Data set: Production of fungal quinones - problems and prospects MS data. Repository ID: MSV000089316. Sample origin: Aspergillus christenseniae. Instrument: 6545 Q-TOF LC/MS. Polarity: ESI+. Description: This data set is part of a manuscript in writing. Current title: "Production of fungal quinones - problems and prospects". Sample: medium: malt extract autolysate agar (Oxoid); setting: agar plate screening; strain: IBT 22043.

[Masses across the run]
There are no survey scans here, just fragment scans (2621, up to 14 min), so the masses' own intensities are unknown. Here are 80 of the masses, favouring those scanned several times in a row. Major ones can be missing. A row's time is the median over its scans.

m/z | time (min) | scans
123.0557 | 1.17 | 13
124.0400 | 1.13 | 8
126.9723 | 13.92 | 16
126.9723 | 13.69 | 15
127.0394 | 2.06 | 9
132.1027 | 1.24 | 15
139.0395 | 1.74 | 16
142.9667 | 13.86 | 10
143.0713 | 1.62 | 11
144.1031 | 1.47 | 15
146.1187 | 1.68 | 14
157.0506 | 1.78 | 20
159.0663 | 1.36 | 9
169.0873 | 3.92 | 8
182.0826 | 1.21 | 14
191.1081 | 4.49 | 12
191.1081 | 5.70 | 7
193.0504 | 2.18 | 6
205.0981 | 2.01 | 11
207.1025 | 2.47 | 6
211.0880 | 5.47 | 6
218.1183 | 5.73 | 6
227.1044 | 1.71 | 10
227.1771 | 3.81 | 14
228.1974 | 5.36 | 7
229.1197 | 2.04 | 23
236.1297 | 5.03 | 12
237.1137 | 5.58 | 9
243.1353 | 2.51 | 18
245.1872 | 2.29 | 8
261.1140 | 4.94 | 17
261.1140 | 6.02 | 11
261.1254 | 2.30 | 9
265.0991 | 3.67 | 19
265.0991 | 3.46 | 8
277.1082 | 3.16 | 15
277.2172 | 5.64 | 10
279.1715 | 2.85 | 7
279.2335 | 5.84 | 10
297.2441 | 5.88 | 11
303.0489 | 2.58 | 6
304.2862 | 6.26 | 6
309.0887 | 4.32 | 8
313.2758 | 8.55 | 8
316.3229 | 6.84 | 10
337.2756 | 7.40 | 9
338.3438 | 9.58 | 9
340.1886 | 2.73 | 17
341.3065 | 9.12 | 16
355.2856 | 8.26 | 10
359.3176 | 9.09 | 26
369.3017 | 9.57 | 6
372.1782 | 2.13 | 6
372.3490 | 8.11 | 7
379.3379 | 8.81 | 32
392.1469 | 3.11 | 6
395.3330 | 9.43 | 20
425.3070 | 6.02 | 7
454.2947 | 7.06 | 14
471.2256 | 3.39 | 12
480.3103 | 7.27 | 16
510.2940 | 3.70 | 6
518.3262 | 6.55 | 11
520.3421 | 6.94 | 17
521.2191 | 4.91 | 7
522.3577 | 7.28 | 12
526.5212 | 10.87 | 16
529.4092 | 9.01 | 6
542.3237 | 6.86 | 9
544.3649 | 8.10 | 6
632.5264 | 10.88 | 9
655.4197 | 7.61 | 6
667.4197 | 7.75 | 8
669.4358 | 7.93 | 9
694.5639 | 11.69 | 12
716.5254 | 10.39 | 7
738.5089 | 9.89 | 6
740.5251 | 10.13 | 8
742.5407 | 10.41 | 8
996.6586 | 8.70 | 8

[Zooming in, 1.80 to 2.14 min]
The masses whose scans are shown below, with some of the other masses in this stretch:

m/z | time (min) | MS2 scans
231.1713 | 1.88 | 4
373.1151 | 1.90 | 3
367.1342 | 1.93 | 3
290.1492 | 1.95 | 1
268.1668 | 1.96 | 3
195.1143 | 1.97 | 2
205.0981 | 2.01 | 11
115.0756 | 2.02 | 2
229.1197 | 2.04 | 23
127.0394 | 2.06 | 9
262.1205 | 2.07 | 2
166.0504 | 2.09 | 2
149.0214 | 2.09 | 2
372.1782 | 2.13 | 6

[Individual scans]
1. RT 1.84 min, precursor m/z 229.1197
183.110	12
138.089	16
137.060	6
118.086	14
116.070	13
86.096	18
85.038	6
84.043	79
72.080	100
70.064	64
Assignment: The ion is C10H17N2O4+. Confidence 1.00. Likely class: Carboxylic acids and derivatives.
Fragment ions: 70.064: C4H8N+ loss of C6H9NO4; 72.080: C4H10N+ loss of C6H7NO4; 84.043: C4H6NO+ loss of C6H11NO3; 86.096: C5H12N+ loss of C5H5NO4; 116.070: C5H10NO2+ loss of C5H7NO2; 118.086: C5H12NO2+ loss of C5H5NO2; 137.060: C8H9O2+ loss of C2H8N2O2; 138.089: C8H12NO+ loss of C2H5NO3
Structure candidates for C10H16N2O4 [M+H]+, most likely first: Pyroglutamylvaline, CC(C)C(NC(=O)C1CCC(=O)N1)C(=O)O 29%; 3-(3,6-dioxo-5-propan-2-ylpiperazin-2-yl)propanoic acid, CC(C)C1NC(=O)C(CCC(=O)O)NC1=O 7%; none of these 64%

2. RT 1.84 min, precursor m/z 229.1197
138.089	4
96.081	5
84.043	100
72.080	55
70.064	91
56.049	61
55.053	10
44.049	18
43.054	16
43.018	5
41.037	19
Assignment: Ion C10H17N2O4+, likely [M+H]+ of C10H16N2O4; structure open. Confidence 0.73.
Fragment ions: 43.018: C2H3O+ loss of C8H14N2O3; 43.054: C3H7+ loss of C7H10N2O4; 44.049: C2H6N+ loss of C8H11NO4; 55.053: C4H7+ loss of C6H10N2O4; 56.049: C3H6N+ loss of C7H11NO4; 70.064: C4H8N+ loss of C6H9NO4; 72.080: C4H10N+ loss of C6H7NO4; 84.043: C4H6NO+ loss of C6H11NO3; 96.081: C6H10N+ loss of C4H7NO4
Structure candidates, most likely first: H-glu-val-oh, CC(C)C(NC(=O)C(N)CCC(=O)O)C(=O)O as [M+H-H2O]+ 7%; 3-(3,6-dioxo-5-propan-2-ylpiperazin-2-yl)propanoic acid, CC(C)C1NC(=O)C(CCC(=O)O)NC1=O as [M+H]+ 5%; Pyroglutamylvaline, CC(C)C(NC(=O)C1CCC(=O)N1)C(=O)O as [M+H]+ 4%; none of these 84%

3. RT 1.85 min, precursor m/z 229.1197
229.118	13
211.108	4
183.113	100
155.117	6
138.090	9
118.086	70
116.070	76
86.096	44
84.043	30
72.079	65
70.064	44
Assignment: The ion is C10H17N2O4+. Confidence 1.00.
Fragment ions: 70.064: C4H8N+ loss of C6H9NO4; 72.079: C4H10N+ loss of C6H7NO4; 84.043: C4H6NO+ loss of C6H11NO3; 86.096: C5H12N+ loss of C5H5NO4; 116.070: C5H10NO2+ loss of C5H7NO2; 118.086: C5H12NO2+ loss of C5H5NO2; 138.090: C8H12NO+ loss of C2H5NO3; 155.117: C8H15N2O+ loss of C2H2O3; 229.118: C10H17N2O4+ (precursor)
Structure candidates for C10H16N2O4 [M+H]+, most likely first: Pyroglutamylvaline, CC(C)C(NC(=O)C1CCC(=O)N1)C(=O)O 29%; 3-(3,6-dioxo-5-propan-2-ylpiperazin-2-yl)propanoic acid, CC(C)C1NC(=O)C(CCC(=O)O)NC1=O 7%; none of these 64%

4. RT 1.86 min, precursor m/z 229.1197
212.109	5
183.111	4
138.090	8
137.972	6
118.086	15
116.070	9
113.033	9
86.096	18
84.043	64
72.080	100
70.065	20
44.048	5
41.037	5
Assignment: The ion is C10H17N2O4+. Confidence 1.00.
Fragment ions: 44.048: C2H6N+ loss of C8H11NO4; 70.065: C4H8N+ loss of C6H9NO4; 72.080: C4H10N+ loss of C6H7NO4; 84.043: C4H6NO+ loss of C6H11NO3; 86.096: C5H12N+ loss of C5H5NO4; 113.033: C4H5N2O2+ loss of C6H12O2; 116.070: C5H10NO2+ loss of C5H7NO2; 118.086: C5H12NO2+ loss of C5H5NO2; 138.090: C8H12NO+ loss of C2H5NO3; 183.111: C9H15N2O2+ loss of CH2O2
Structure candidates for C10H16N2O4 [M+H]+, most likely first: Pyroglutamylvaline, CC(C)C(NC(=O)C1CCC(=O)N1)C(=O)O 29%; 3-(3,6-dioxo-5-propan-2-ylpiperazin-2-yl)propanoic acid, CC(C)C1NC(=O)C(CCC(=O)O)NC1=O 7%; none of these 64%

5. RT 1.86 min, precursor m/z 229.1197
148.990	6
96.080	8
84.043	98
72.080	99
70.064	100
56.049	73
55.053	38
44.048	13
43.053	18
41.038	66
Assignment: Ion C10H17N2O4+, likely [M+H]+ of C10H16N2O4; structure open. Confidence 0.74.
Fragment ions: 41.038: C3H5+ loss of C7H12N2O4; 44.048: C2H6N+ loss of C8H11NO4; 55.053: C4H7+ loss of C6H10N2O4; 56.049: C3H6N+ loss of C7H11NO4; 70.064: C4H8N+ loss of C6H9NO4; 72.080: C4H10N+ loss of C6H7NO4; 84.043: C4H6NO+ loss of C6H11NO3; 96.080: C6H10N+ loss of C4H7NO4
Structure candidates, most likely first: H-glu-val-oh, CC(C)C(NC(=O)C(N)CCC(=O)O)C(=O)O as [M+H-H2O]+ 7%; 3-(3,6-dioxo-5-propan-2-ylpiperazin-2-yl)propanoic acid, CC(C)C1NC(=O)C(CCC(=O)O)NC1=O as [M+H]+ 5%; Pyroglutamylvaline, CC(C)C(NC(=O)C1CCC(=O)N1)C(=O)O as [M+H]+ 4%; none of these 84%

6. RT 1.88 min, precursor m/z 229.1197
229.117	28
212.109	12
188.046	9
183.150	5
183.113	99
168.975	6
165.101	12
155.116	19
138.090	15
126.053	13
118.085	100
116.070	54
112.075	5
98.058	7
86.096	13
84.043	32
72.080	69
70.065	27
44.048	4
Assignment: Ion C10H17N2O4+, likely [M+H]+ of C10H16N2O4; structure open. Confidence 0.93.
Fragment ions: 44.048: C2H6N+ loss of C8H11NO4; 70.065: C4H8N+ loss of C6H9NO4; 72.080: C4H10N+ loss of C6H7NO4; 84.043: C4H6NO+ loss of C6H11NO3; 86.096: C5H12N+ loss of C5H5NO4; 112.075: C6H10NO+ loss of C4H7NO3; 116.070: C5H10NO2+ loss of C5H7NO2; 118.085: C5H12NO2+ loss of C5H5NO2; 126.053: C6H8NO2+ loss of C4H9NO2; 138.090: C8H12NO+ loss of C2H5NO3; 155.116: C8H15N2O+ loss of C2H2O3; 165.101: C9H13N2O+ loss of CH2O2 + H2O; 229.117: C10H17N2O4+ (precursor)
Structure candidates for C10H16N2O4 [M+H]+, most likely first: Pyroglutamylvaline, CC(C)C(NC(=O)C1CCC(=O)N1)C(=O)O 14%; none of these 86%

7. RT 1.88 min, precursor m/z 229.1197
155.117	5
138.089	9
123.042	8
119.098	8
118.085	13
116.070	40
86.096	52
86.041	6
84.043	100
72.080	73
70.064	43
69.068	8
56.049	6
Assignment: Ion C10H17N2O4+, likely [M+H]+ of C10H16N2O4; structure open. Confidence 0.87.
Fragment ions: 56.049: C3H6N+ loss of C7H11NO4; 70.064: C4H8N+ loss of C6H9NO4; 72.080: C4H10N+ loss of C6H7NO4; 84.043: C4H6NO+ loss of C6H11NO3; 86.096: C5H12N+ loss of C5H5NO4; 116.070: C5H10NO2+ loss of C5H7NO2; 118.085: C5H12NO2+ loss of C5H5NO2; 155.117: C8H15N2O+ loss of C2H2O3
Structure candidates for C10H16N2O4 [M+H]+, most likely first: Pyroglutamylvaline, CC(C)C(NC(=O)C1CCC(=O)N1)C(=O)O 23%; Hydroxyprolyl-Proline, O=C(O)C1CCCN1C(=O)C1CC(O)CN1 3%; CC(C)C(N)C(=O)N1C(=O)CCC1C(=O)O 3%; none of these 71%

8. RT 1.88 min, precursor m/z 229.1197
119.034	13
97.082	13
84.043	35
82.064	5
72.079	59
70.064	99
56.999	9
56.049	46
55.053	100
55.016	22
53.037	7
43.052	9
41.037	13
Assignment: Ion C10H17N2O4+, likely [M+H]+ of C10H16N2O4; structure open. Confidence 0.71. Likely class: Carboxylic acids and derivatives.
Fragment ions: 53.037: C4H5+ loss of C6H12N2O4; 55.053: C4H7+ loss of C6H10N2O4; 56.049: C3H6N+ loss of C7H11NO4; 70.064: C4H8N+ loss of C6H9NO4; 72.079: C4H10N+ loss of C6H7NO4; 82.064: C5H8N+ loss of C5H9NO4; 84.043: C4H6NO+ loss of C6H11NO3; 119.034: C4H7O4+ loss of C6H10N2
Structure candidates, most likely first: H-glu-val-oh, CC(C)C(NC(=O)C(N)CCC(=O)O)C(=O)O as [M+H-H2O]+ 7%; 3-(3,6-dioxo-5-propan-2-ylpiperazin-2-yl)propanoic acid, CC(C)C1NC(=O)C(CCC(=O)O)NC1=O as [M+H]+ 5%; Pyroglutamylvaline, CC(C)C(NC(=O)C1CCC(=O)N1)C(=O)O as [M+H]+ 4%; none of these 84%

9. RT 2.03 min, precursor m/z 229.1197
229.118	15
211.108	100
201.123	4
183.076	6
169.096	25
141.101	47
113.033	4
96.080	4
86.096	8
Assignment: Ion C10H17N2O4+, likely [M+H]+ of C10H16N2O4; structure open.

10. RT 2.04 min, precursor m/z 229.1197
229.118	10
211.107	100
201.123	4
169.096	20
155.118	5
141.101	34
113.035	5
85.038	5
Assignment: Ion C10H17N2O4+, likely [M+H]+ of C10H16N2O4; structure open. Confidence 0.99. Likely class: Carboxylic acids and derivatives.
Fragment ions: 85.038: C3H5N2O+ loss of C7H12O3; 113.035: C4H5N2O2+ loss of C6H12O2; 141.101: C7H13N2O+ loss of C3H4O3; 169.096: C8H13N2O2+ loss of C2H4O2; 211.107: C10H15N2O3+ loss of H2O; 229.118: C10H17N2O4+ (precursor)
Structure candidates for C10H16N2O4 [M+H]+, most likely first: CC(C)CC1NC(=O)C(CC(=O)O)NC1=O 21%; 2-(5-butan-2-yl-3,6-dioxopiperazin-2-yl)acetic acid, CCC(C)C1NC(=O)C(CC(=O)O)NC1=O (in silico) 4%; none of these 75%

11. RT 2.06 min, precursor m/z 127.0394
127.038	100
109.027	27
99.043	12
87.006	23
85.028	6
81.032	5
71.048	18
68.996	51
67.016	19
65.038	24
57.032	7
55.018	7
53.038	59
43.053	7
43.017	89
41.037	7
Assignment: The ion is C6H7O3+. Confidence 0.99.
Fragment ions: 43.017: C2H3O+ loss of C4H4O2; 43.053: C3H7+ loss of C3O3; 53.038: C4H5+ loss of C2H2O3; 55.018: C3H3O+ loss of C3H4O2; 65.038: C5H5+ loss of CH2O3; 67.016: C4H3O+ loss of C2H4O2; 68.996: C3HO2+ loss of C3H6O; 71.048: C4H7O+ loss of C2O2; 81.032: C5H5O+ loss of CH2O2; 85.028: C4H5O2+ loss of C2H2O; 87.006: C3H3O3+ loss of C3H4; 99.043: C5H7O2+ loss of CO; 109.027: C6H5O2+ loss of H2O; 127.038: C6H7O3+ (precursor)

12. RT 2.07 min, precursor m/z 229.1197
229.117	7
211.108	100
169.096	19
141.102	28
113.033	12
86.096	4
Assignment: Ion C10H17N2O4+, likely [M+H]+ of C10H16N2O4; structure open.

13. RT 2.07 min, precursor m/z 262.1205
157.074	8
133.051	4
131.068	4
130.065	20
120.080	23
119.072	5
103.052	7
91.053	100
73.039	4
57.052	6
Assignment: Ion C13H16N3O3+, likely [M+H]+ of C13H15N3O3; structure open. Confidence 0.78.
Fragment ions: 73.039: C2H5N2O+ loss of C11H11NO2; 91.053: C7H7+ loss of C6H9N3O3; 120.080: C8H10N+ loss of C5H6N2O3; 130.065: C9H8N+ loss of C4H8N2O3; 157.074: C10H9N2+ loss of C3H7NO3

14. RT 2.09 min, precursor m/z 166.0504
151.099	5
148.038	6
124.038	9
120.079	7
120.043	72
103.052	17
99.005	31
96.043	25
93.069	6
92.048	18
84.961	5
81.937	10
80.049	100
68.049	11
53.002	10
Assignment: The ion is C8H8NO3+. Confidence 1.00.
Fragment ions: 53.002: C3HO+ loss of C5H7NO2; 68.049: C4H6N+ loss of C4H2O3; 80.049: C5H6N+ loss of C3H2O3; 96.043: C5H6NO+ loss of C3H2O2; 120.043: C7H6NO+ loss of CH2O2; 124.038: C6H6NO2+ loss of C2H2O; 148.038: C8H6NO2+ loss of H2O
Structure candidates for C8H9NO4 [M+H-H2O]+, most likely first: 2-pyrrol-1-ylbutanedioic acid, O=C(O)CC(C(=O)O)n1cccc1 34%; none of these 66%

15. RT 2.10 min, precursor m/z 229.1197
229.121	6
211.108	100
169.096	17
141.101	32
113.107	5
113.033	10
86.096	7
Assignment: Ion C10H17N2O4+, likely [M+H]+ of C10H16N2O4; structure open.

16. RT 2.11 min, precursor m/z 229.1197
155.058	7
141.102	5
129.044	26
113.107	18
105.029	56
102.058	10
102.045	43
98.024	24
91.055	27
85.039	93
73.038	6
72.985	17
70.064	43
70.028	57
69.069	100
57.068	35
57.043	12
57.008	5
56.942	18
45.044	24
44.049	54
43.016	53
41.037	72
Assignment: Tentative composition C10H17N2O4+. Confidence 0.55.
Fragment ions: 44.049: C2H6N+ loss of C8H11NO4; 69.069: C5H9+ loss of C5H8N2O4; 70.028: C3H4NO+ loss of C7H13NO3; 70.064: C4H8N+ loss of C6H9NO4; 73.038: C2H5N2O+ loss of C8H12O3; 85.039: C3H5N2O+ loss of C7H12O3; 102.045: C8H6+•; 105.029: C2H5N2O3+ loss of C8H12O; 113.107: C6H13N2+ loss of C4H4O4; 129.044: C8H5N2+

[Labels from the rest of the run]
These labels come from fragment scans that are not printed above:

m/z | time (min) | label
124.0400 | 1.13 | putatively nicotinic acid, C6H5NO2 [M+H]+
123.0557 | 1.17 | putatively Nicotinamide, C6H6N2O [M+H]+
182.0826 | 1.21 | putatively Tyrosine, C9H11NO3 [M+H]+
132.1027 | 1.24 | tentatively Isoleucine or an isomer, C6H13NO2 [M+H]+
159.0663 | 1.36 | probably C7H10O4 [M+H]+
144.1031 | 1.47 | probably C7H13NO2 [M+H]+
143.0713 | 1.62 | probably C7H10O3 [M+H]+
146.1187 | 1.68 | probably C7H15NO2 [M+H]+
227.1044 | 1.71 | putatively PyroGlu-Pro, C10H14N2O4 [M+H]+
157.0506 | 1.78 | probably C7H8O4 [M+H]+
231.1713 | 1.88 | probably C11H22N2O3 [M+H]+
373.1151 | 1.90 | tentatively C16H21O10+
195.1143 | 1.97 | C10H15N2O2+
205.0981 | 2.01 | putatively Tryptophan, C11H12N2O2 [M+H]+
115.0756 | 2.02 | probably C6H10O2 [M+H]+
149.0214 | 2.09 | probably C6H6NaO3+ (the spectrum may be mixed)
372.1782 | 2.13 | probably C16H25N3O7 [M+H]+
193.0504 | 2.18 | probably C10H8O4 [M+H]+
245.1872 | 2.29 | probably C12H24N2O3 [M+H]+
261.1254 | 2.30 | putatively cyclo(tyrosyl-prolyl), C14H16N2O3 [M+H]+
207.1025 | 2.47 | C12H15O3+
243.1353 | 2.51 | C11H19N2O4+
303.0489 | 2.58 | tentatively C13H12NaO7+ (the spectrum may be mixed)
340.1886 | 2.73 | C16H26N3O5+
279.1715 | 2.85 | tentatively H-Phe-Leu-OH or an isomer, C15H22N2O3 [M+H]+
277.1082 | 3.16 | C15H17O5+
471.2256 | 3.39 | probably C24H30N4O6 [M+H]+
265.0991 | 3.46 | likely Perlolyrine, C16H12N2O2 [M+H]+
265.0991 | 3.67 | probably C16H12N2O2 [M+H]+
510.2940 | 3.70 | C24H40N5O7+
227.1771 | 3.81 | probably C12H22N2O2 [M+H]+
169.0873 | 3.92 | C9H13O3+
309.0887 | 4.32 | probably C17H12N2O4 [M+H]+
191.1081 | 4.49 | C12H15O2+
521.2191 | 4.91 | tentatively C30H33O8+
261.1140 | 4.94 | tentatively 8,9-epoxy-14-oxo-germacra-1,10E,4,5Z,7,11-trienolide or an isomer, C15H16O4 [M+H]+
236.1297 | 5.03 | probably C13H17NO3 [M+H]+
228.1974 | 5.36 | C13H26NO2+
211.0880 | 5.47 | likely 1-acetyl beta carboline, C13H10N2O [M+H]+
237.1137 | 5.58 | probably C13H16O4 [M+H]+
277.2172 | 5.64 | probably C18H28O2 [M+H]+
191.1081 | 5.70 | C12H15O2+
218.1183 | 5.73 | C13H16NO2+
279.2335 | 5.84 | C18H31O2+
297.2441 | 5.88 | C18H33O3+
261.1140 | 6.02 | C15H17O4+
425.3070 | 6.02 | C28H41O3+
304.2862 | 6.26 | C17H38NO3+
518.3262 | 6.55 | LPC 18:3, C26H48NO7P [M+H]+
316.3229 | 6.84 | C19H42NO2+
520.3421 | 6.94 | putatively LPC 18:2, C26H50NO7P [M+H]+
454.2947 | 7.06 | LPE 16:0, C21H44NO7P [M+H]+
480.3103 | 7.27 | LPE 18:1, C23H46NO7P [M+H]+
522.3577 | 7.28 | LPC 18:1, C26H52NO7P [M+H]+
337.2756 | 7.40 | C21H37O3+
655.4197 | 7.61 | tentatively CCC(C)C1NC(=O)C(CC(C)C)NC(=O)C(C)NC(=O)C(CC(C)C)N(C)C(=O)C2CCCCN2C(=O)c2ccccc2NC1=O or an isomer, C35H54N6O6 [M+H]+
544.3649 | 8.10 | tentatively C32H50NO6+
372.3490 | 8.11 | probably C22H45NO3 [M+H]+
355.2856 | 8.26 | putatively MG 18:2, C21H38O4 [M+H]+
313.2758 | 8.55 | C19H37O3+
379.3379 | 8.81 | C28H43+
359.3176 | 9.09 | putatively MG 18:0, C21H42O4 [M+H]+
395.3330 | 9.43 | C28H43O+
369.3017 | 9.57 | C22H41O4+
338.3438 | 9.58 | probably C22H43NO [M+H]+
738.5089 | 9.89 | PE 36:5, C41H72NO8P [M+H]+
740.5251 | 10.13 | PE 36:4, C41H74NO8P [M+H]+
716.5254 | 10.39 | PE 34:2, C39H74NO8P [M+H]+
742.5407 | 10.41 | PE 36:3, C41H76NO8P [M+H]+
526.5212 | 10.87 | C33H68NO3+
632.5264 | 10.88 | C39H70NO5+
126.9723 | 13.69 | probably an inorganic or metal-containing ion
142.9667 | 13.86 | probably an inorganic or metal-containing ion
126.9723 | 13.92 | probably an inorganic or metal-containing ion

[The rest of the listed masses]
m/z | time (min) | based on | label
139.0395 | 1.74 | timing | probably [M+H-H2O]+ of the molecule that gives 157.0506 (C7H8O4)
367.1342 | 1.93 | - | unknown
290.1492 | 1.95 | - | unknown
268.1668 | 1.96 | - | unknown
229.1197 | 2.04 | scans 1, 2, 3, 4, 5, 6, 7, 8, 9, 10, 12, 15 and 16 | probably C10H16N2O4 [M+H]+
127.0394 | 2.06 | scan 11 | C6H7O3+
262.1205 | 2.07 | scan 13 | probably C13H15N3O3 [M+H]+
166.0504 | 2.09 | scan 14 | C8H8NO3+
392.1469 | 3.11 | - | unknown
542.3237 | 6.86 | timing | probably [M+Na]+ of the molecule that gives 520.3421 (putatively LPC 18:2)
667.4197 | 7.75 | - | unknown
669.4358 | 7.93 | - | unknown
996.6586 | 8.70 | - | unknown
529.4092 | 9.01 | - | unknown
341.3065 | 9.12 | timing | probably [M+H-H2O]+ of the molecule that gives 359.3176 (putatively MG 18:0)
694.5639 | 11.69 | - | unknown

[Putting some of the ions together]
- At 1.78 min, 2 masses probably come from one molecule, C7H8O4: 157.0506 [M+H]+ and 139.0395 [M+H-H2O]+.
- At 6.94 min, 2 masses probably come from one molecule, putatively LPC 18:2 (C26H50NO7P): 520.3421 [M+H]+ and 542.3237 [M+Na]+.
- At 9.09 min, 2 masses probably come from one molecule, putatively MG 18:0 (C21H42O4): 359.3176 [M+H]+ and 341.3065 [M+H-H2O]+.